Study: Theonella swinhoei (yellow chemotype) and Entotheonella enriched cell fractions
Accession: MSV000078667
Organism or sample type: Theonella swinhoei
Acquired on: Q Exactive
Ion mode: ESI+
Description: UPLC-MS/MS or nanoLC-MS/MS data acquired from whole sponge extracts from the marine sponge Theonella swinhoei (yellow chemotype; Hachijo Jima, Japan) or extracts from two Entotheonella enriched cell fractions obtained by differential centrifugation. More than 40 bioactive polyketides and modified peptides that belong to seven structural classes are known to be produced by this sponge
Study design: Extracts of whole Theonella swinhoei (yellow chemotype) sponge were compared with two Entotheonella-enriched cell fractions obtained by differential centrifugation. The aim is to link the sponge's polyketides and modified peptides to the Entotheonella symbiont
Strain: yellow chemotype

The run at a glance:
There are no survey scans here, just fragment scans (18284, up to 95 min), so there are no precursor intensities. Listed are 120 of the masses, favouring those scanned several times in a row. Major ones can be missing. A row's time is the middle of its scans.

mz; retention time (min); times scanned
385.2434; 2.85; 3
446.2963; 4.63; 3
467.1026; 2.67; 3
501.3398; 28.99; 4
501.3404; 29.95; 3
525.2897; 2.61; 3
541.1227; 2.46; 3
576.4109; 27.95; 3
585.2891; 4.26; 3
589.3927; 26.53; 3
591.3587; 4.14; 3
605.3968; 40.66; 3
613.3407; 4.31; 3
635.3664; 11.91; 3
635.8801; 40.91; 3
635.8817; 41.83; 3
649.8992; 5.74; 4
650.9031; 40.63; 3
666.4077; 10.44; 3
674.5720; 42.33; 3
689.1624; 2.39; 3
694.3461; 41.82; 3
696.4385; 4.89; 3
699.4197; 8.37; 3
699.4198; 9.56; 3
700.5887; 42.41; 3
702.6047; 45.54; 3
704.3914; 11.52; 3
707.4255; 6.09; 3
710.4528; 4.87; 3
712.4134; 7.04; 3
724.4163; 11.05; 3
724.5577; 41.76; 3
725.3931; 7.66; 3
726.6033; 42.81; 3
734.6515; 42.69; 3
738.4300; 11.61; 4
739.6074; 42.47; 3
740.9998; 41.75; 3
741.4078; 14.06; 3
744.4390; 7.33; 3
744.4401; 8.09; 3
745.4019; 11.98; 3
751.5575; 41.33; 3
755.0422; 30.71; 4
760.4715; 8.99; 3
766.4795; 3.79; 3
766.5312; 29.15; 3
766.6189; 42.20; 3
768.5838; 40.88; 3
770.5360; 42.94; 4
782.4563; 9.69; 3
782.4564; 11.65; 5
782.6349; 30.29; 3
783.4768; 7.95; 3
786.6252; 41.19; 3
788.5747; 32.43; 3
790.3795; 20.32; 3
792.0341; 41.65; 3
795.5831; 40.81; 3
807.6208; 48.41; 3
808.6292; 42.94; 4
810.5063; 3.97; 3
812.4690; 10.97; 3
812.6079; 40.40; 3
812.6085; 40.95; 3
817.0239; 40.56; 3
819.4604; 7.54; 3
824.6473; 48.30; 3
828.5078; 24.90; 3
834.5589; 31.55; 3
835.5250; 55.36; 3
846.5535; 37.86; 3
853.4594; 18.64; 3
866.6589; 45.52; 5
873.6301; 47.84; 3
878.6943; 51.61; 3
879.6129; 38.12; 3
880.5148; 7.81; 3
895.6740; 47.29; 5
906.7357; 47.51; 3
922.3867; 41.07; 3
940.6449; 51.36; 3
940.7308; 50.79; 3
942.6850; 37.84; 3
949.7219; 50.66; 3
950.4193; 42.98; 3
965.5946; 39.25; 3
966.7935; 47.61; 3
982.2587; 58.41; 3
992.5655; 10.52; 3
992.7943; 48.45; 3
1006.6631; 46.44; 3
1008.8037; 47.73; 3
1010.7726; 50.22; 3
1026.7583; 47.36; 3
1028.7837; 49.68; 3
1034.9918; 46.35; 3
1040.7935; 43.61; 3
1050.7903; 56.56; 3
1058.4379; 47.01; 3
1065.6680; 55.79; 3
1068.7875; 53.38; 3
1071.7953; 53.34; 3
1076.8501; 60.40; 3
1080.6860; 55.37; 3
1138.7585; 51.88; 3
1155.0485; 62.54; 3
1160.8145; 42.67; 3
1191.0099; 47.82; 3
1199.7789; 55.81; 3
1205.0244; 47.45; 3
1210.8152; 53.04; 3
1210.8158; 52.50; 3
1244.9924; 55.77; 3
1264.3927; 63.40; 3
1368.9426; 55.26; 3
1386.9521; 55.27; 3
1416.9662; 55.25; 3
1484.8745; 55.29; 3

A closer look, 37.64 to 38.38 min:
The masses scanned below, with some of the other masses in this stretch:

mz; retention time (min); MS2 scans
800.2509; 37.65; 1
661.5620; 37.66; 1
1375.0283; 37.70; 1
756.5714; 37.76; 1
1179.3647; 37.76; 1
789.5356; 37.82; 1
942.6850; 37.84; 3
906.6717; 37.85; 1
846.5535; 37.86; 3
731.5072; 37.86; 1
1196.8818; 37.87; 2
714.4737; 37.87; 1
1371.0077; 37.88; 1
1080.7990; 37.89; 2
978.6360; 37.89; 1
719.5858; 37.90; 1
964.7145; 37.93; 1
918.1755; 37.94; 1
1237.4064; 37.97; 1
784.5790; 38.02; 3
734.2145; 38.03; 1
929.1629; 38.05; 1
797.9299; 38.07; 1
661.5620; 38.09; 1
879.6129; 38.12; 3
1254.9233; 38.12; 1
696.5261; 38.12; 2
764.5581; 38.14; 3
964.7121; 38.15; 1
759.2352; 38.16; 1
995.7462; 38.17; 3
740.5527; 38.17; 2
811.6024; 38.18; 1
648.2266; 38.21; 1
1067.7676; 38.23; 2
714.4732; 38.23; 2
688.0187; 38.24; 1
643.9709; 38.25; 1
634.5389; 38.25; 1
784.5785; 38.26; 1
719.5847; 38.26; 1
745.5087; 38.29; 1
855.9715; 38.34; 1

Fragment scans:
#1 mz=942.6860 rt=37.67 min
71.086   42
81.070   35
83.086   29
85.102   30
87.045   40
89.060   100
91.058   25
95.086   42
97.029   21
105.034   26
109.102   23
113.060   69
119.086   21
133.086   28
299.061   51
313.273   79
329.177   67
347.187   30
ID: By mass alone: 89.060 C4H9O2+, 87.045 C4H7O2+, 85.102 C6H13+, 83.086 C6H11+, 81.070 C6H9+, 71.086 C5H11+. Commonly read as 89.060 (polyethylene glycol unit), though other structures fit. No confident formula. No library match.

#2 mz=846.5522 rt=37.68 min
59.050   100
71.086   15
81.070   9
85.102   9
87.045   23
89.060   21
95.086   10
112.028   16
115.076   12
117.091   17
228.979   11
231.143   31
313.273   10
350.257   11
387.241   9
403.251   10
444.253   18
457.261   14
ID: By mass alone: 89.060 C4H9O2+, 87.045 C4H7O2+, 85.102 C6H13+, 81.070 C6H9+, 71.086 C5H11+, 59.050 C3H7O+. Commonly read as 89.060 (polyethylene glycol unit), though other structures fit. No confident formula. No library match.

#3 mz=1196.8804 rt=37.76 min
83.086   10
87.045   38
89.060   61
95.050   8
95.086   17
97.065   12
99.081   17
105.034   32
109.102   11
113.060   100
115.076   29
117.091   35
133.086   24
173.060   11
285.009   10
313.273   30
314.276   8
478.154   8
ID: By mass alone: 89.060 C4H9O2+, 87.045 C4H7O2+, 83.086 C6H11+. Commonly read as 89.060 (polyethylene glycol unit), though other structures fit. No confident formula. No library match.

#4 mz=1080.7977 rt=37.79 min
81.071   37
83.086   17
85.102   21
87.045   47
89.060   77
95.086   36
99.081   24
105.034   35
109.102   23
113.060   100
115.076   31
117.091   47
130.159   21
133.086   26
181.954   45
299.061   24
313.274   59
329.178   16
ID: By mass alone: 130.159 C8H20N+, 89.060 C4H9O2+, 87.045 C4H7O2+, 85.102 C6H13+, 83.086 C6H11+, 81.071 C6H9+. Commonly read as 89.060 (polyethylene glycol unit), though other structures fit. No confident formula. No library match.

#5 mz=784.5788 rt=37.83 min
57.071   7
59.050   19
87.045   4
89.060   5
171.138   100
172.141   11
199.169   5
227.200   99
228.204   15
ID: [M+NH4]+ of C40H78O13; a weak lead is CCCCCCCCCCCC(=O)OCCOCCOCCOCCOCCOCCOCCOCCOCCOCCOC(=O)CCCCCCC or something close to it. A better scan would help confirm this. Confidence 0.60.
Peak assignments: m/z 57.071 C4H9+; m/z 59.050 C3H7O+; m/z 87.045 C4H7O2+; m/z 89.060 C4H9O2+; m/z 171.138 C10H19O2+; m/z 199.169 C12H23O2+; m/z 227.200 C14H27O2+

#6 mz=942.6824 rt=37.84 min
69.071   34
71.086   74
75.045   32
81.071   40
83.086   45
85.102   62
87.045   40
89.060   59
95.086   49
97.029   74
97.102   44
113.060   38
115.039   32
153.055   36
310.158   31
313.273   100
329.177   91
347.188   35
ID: By mass alone: 97.102 C7H13+, 89.060 C4H9O2+, 87.045 C4H7O2+, 85.102 C6H13+, 83.086 C6H11+, 81.071 C6H9+, 75.045 C3H7O2+, 71.086 C5H11+, 69.071 C5H9+. Commonly read as 89.060 (polyethylene glycol unit), though other structures fit. No confident formula. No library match.

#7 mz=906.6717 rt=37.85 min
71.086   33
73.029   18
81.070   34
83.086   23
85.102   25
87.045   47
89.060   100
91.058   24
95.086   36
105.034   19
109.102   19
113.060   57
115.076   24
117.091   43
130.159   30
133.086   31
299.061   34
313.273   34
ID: By mass alone: 130.159 C8H20N+, 89.060 C4H9O2+, 87.045 C4H7O2+, 85.102 C6H13+, 83.086 C6H11+, 81.070 C6H9+, 73.029 C3H5O2+, 71.086 C5H11+. Commonly read as 89.060 (polyethylene glycol unit), though other structures fit. No confident formula. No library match.

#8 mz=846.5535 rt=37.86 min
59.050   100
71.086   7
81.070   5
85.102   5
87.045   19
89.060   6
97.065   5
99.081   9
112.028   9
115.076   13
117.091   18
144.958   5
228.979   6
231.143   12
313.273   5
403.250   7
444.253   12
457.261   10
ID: By mass alone: 89.060 C4H9O2+, 87.045 C4H7O2+, 71.086 C5H11+, 59.050 C3H7O+. No confident formula. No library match.

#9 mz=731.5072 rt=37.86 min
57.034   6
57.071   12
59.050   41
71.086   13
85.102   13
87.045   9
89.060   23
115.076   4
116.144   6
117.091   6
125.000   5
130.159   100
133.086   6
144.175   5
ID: By mass alone: 144.175 C9H22N+, 130.159 C8H20N+, 116.144 C7H18N+, 89.060 C4H9O2+, 87.045 C4H7O2+, 85.102 C6H13+, 71.086 C5H11+, 59.050 C3H7O+, 57.071 C4H9+, 57.034 C3H5O+. Commonly read as 89.060 (polyethylene glycol unit), though other structures fit. No confident formula. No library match.

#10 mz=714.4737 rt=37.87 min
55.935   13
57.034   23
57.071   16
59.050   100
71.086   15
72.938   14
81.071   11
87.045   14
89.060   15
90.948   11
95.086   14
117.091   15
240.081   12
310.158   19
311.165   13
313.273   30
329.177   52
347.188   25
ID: By mass alone: 89.060 C4H9O2+, 87.045 C4H7O2+, 81.071 C6H9+, 71.086 C5H11+, 59.050 C3H7O+, 57.071 C4H9+, 57.034 C3H5O+. No confident formula. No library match.

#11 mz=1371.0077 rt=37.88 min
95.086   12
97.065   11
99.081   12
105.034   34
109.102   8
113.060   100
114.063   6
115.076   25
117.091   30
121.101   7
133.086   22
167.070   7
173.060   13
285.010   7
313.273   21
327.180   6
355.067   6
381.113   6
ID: Ion formula probably C73H146NO17P2+. Confidence 0.51.
Peak assignments: m/z 95.086 C7H11+; m/z 97.065 C6H9O+; m/z 99.081 C6H11O+; m/z 105.034 C7H5O+; m/z 109.102 C8H13+; m/z 113.060 C6H9O2+; m/z 115.076 C6H11O2+; m/z 117.091 C6H13O2+; m/z 121.101 C9H13+; m/z 167.070 C9H11O3+; m/z 313.273 C19H37O3+; m/z 327.180 C17H27O6+

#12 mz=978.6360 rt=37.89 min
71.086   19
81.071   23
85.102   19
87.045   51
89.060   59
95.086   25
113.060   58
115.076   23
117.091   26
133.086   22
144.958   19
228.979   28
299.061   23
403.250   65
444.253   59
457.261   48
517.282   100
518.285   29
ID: By mass alone: 89.060 C4H9O2+, 87.045 C4H7O2+, 85.102 C6H13+, 81.071 C6H9+, 71.086 C5H11+. Commonly read as 89.060 (polyethylene glycol unit), though other structures fit. No confident formula. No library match.

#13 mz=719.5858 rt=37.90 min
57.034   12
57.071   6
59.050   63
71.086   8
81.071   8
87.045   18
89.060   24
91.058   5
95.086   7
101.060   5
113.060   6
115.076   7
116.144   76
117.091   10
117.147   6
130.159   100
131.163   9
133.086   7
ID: By mass alone: 130.159 C8H20N+, 116.144 C7H18N+, 89.060 C4H9O2+, 87.045 C4H7O2+, 81.071 C6H9+, 71.086 C5H11+, 59.050 C3H7O+, 57.071 C4H9+, 57.034 C3H5O+. Commonly read as 89.060 (polyethylene glycol unit), though other structures fit. No confident formula. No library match.

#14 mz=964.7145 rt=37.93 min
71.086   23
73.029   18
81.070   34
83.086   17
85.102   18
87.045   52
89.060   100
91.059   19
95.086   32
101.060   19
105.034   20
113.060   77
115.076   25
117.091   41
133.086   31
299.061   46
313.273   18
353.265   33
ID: Ion formula probably C48H102NO17+. The call may need more than this one scan. Confidence 0.61.
Peak assignments: m/z 71.086 C5H11+; m/z 73.029 C3H5O2+; m/z 81.070 C6H9+; m/z 83.086 C6H11+; m/z 85.102 C6H13+; m/z 87.045 C4H7O2+; m/z 89.060 C4H9O2+; m/z 95.086 C7H11+; m/z 101.060 C5H9O2+; m/z 105.034 C7H5O+; m/z 113.060 C6H9O2+; m/z 115.076 C6H11O2+; m/z 117.091 C6H13O2+; m/z 313.273 C19H37O3+
Structure candidates for C48H98O17 [M+NH4]+, most likely first: CCCCCCCCCCOCC(C)OCC(C)OCC(C)OCC(C)OCC(C)OCC(C)OCCOCCOCCOCCOCCOCCOCCOCCOCCOCCO (in silico) 10%; not listed 90%

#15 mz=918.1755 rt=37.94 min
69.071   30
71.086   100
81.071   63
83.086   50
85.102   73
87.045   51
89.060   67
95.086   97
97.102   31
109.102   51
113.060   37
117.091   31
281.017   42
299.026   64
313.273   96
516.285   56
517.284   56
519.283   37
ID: By mass alone: 97.102 C7H13+, 89.060 C4H9O2+, 87.045 C4H7O2+, 85.102 C6H13+, 83.086 C6H11+, 81.071 C6H9+, 71.086 C5H11+, 69.071 C5H9+. Commonly read as 89.060 (polyethylene glycol unit), though other structures fit. No confident formula. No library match.

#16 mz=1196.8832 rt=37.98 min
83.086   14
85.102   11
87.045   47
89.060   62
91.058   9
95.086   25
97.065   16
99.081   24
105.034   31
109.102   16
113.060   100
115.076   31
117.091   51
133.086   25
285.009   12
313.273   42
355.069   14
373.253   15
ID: By mass alone: 89.060 C4H9O2+, 87.045 C4H7O2+, 85.102 C6H13+, 83.086 C6H11+. Commonly read as 89.060 (polyethylene glycol unit), though other structures fit. No confident formula. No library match.

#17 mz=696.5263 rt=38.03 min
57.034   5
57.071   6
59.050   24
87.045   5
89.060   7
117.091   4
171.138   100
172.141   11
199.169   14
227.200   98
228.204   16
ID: C36H74NO11+; most likely C36H70O11 as [M+NH4]+. No structure assigned. Confidence 0.80.
Peak assignments: m/z 57.034 C3H5O+; m/z 57.071 C4H9+; m/z 59.050 C3H7O+; m/z 87.045 C4H7O2+; m/z 89.060 C4H9O2+; m/z 117.091 C6H13O2+; m/z 171.138 C10H19O2+; m/z 199.169 C12H23O2+; m/z 227.200 C14H27O2+
Structure candidates for C36H70O11 [M+NH4]+, most likely first: CCCCCCCCCCCC(=O)OCCOCCOCCOCCOCCOCCOCCOCCOC(=O)CCCCCCC 10%; not listed 90%

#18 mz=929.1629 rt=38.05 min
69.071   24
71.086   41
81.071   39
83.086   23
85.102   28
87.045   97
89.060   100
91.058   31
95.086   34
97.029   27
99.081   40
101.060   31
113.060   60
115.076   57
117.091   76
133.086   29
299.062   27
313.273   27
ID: By mass alone: 89.060 C4H9O2+, 87.045 C4H7O2+, 85.102 C6H13+, 83.086 C6H11+, 81.071 C6H9+, 71.086 C5H11+, 69.071 C5H9+. Commonly read as 89.060 (polyethylene glycol unit), though other structures fit. No confident formula. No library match.

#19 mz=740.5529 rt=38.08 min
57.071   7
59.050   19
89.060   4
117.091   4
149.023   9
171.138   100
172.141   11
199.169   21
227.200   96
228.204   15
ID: C38H78NO12+; most likely C38H74O12 as [M+NH4]+. No structure assigned. Confidence 0.97.
Peak assignments: m/z 57.071 C4H9+; m/z 59.050 C3H7O+; m/z 89.060 C4H9O2+; m/z 117.091 C6H13O2+; m/z 171.138 C10H19O2+; m/z 199.169 C12H23O2+; m/z 227.200 C14H27O2+
Structure candidates for C38H74O12 [M+NH4]+, most likely first: CCCCCCCCCCCC(=O)OCCOCCOCCOCCOCCOCCOCCOCCOCCOC(=O)CCCCCCC 51%; CCCCCCCCCCCC(=O)OCCOCCOCCOCCOCCOCCOCCOCCOCCOC(=O)C(CC)CCCC 6%; not listed 43%

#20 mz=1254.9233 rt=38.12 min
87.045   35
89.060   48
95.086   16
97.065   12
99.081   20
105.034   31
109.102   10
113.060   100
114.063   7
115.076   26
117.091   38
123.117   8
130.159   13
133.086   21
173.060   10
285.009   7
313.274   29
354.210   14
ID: By mass alone: 130.159 C8H20N+, 89.060 C4H9O2+, 87.045 C4H7O2+. Commonly read as 89.060 (polyethylene glycol unit), though other structures fit. No confident formula. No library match.

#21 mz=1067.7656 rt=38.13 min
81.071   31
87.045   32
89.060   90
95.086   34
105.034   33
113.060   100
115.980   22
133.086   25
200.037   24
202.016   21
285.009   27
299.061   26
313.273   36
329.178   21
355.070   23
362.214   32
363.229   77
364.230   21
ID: By mass alone: 89.060 C4H9O2+, 87.045 C4H7O2+, 81.071 C6H9+. Commonly read as 89.060 (polyethylene glycol unit), though other structures fit. No confident formula. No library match.

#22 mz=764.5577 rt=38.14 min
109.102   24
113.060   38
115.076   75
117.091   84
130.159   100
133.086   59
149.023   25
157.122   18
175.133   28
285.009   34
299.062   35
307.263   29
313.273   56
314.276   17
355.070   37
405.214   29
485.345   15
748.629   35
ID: By mass alone: 130.159 C8H20N+. No confident formula. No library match.

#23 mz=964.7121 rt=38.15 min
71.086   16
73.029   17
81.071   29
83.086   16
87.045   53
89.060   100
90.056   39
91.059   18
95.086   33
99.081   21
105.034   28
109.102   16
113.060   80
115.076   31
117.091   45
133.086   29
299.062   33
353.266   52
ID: Ion formula probably C48H102NO17+. The call may need more than this one scan. Confidence 0.62.
Peak assignments: m/z 71.086 C5H11+; m/z 73.029 C3H5O2+; m/z 81.071 C6H9+; m/z 83.086 C6H11+; m/z 87.045 C4H7O2+; m/z 89.060 C4H9O2+; m/z 95.086 C7H11+; m/z 99.081 C6H11O+; m/z 105.034 C7H5O+; m/z 109.102 C8H13+; m/z 113.060 C6H9O2+; m/z 115.076 C6H11O2+; m/z 117.091 C6H13O2+

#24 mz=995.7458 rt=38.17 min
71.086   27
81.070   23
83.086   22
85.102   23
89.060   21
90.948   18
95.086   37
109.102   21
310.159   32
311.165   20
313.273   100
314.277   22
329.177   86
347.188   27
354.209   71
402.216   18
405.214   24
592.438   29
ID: By mass alone: 89.060 C4H9O2+, 85.102 C6H13+, 83.086 C6H11+, 81.070 C6H9+, 71.086 C5H11+. Commonly read as 89.060 (polyethylene glycol unit), though other structures fit. No confident formula. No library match.

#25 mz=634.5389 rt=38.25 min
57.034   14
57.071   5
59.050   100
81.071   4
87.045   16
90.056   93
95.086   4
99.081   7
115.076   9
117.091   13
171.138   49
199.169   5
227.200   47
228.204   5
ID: By mass alone: 90.056 C3H8NO2+, 87.045 C4H7O2+, 59.050 C3H7O+, 57.071 C4H9+, 57.034 C3H5O+. Tentative formulas, best first: C39H72NO5+, score 0.44. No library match.

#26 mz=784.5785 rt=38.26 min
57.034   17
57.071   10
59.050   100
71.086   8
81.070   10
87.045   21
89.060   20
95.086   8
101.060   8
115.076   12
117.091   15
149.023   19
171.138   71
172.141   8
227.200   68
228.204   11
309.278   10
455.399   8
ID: By mass alone: 89.060 C4H9O2+, 87.045 C4H7O2+, 71.086 C5H11+, 59.050 C3H7O+, 57.071 C4H9+, 57.034 C3H5O+. Commonly read as 89.060 (polyethylene glycol unit), though other structures fit. No confident formula. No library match.

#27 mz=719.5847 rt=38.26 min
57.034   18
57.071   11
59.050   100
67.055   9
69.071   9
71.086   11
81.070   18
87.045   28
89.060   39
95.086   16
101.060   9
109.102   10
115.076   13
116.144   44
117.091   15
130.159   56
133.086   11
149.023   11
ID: By mass alone: 130.159 C8H20N+, 116.144 C7H18N+, 89.060 C4H9O2+, 87.045 C4H7O2+, 81.070 C6H9+, 71.086 C5H11+, 69.071 C5H9+, 67.055 C5H7+, 59.050 C3H7O+, 57.071 C4H9+, 57.034 C3H5O+. Commonly read as 89.060 (polyethylene glycol unit), though other structures fit. No confident formula. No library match.

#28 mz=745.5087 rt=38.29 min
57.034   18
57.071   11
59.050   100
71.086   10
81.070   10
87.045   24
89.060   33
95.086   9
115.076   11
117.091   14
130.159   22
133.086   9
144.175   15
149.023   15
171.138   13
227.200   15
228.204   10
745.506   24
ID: [M+Na]+ of C38H74O12; a weak lead is CCCCCCCCCCCC(=O)OCCOCCOCCOCCOCCOCCOCCOCCOCCOC(=O)CCCCCCC or something close to it. This ion alone may not settle the call. Confidence 0.68.
Peak assignments: m/z 57.034 C3H5O+; m/z 57.071 C4H9+; m/z 59.050 C3H7O+; m/z 71.086 C5H11+; m/z 81.070 C6H9+; m/z 87.045 C4H7O2+; m/z 89.060 C4H9O2+; m/z 95.086 C7H11+; m/z 115.076 C6H11O2+; m/z 117.091 C6H13O2+; m/z 171.138 C10H19O2+; m/z 227.200 C14H27O2+; m/z 745.506 C38H74NaO12+ precursor

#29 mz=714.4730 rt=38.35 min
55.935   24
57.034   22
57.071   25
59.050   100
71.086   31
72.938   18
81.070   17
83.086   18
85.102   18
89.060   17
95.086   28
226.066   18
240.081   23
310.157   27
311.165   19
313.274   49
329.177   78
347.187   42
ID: By mass alone: 89.060 C4H9O2+, 85.102 C6H13+, 83.086 C6H11+, 71.086 C5H11+, 59.050 C3H7O+, 57.071 C4H9+, 57.034 C3H5O+. Commonly read as 89.060 (polyethylene glycol unit), though other structures fit. No confident formula. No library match.

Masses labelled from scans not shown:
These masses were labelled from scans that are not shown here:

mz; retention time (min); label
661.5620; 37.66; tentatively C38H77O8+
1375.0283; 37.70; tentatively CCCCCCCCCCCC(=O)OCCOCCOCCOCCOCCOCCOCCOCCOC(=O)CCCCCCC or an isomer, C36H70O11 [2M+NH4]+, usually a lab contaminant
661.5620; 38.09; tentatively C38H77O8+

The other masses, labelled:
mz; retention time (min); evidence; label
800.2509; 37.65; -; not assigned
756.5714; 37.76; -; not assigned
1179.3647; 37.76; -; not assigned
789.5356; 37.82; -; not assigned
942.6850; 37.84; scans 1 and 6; not assigned
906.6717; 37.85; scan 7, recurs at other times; not assigned (perhaps background, or a peak's tail)
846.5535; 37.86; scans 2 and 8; not assigned
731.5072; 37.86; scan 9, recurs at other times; not assigned (perhaps background, or a peak's tail)
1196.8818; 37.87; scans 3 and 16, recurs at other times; not assigned (perhaps background, or a peak's tail)
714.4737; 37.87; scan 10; not assigned
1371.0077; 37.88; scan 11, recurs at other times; tentatively C73H146NO17P2+ (perhaps background, or a peak's tail)
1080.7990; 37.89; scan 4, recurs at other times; not assigned (perhaps background, or a peak's tail)
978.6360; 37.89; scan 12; not assigned
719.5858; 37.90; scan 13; not assigned
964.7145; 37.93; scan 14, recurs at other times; tentatively C48H102NO17+ (perhaps background, or a peak's tail)
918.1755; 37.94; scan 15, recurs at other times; not assigned (perhaps background, or a peak's tail)
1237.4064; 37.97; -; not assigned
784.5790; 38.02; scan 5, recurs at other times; tentatively CCCCCCCCCCCC(=O)OCCOCCOCCOCCOCCOCCOCCOCCOCCOCCOC(=O)CCCCCCC or an isomer, C40H78O13 [M+NH4]+, usually a lab contaminant (perhaps background, or a peak's tail)
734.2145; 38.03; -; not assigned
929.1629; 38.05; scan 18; not assigned
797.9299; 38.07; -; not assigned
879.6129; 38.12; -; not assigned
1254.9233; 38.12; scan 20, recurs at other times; not assigned (perhaps background, or a peak's tail)
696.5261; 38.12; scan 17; probably C36H70O11 [M+NH4]+
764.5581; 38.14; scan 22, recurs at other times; not assigned (perhaps background, or a peak's tail)
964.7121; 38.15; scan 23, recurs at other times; tentatively C48H102NO17+ (perhaps background, or a peak's tail)
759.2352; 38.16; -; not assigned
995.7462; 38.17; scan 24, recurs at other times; not assigned (perhaps background, or a peak's tail)
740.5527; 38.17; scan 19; probably C38H74O12 [M+NH4]+
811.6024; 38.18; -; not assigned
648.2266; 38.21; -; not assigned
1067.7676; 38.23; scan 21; not assigned
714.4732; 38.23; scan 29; not assigned
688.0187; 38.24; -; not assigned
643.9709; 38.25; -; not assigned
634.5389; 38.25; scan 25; not assigned
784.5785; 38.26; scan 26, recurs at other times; not assigned (perhaps background, or a peak's tail)
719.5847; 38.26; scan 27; not assigned
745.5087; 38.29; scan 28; tentatively CCCCCCCCCCCC(=O)OCCOCCOCCOCCOCCOCCOCCOCCOCCOC(=O)CCCCCCC or an isomer, C38H74O12 [M+Na]+, usually a lab contaminant
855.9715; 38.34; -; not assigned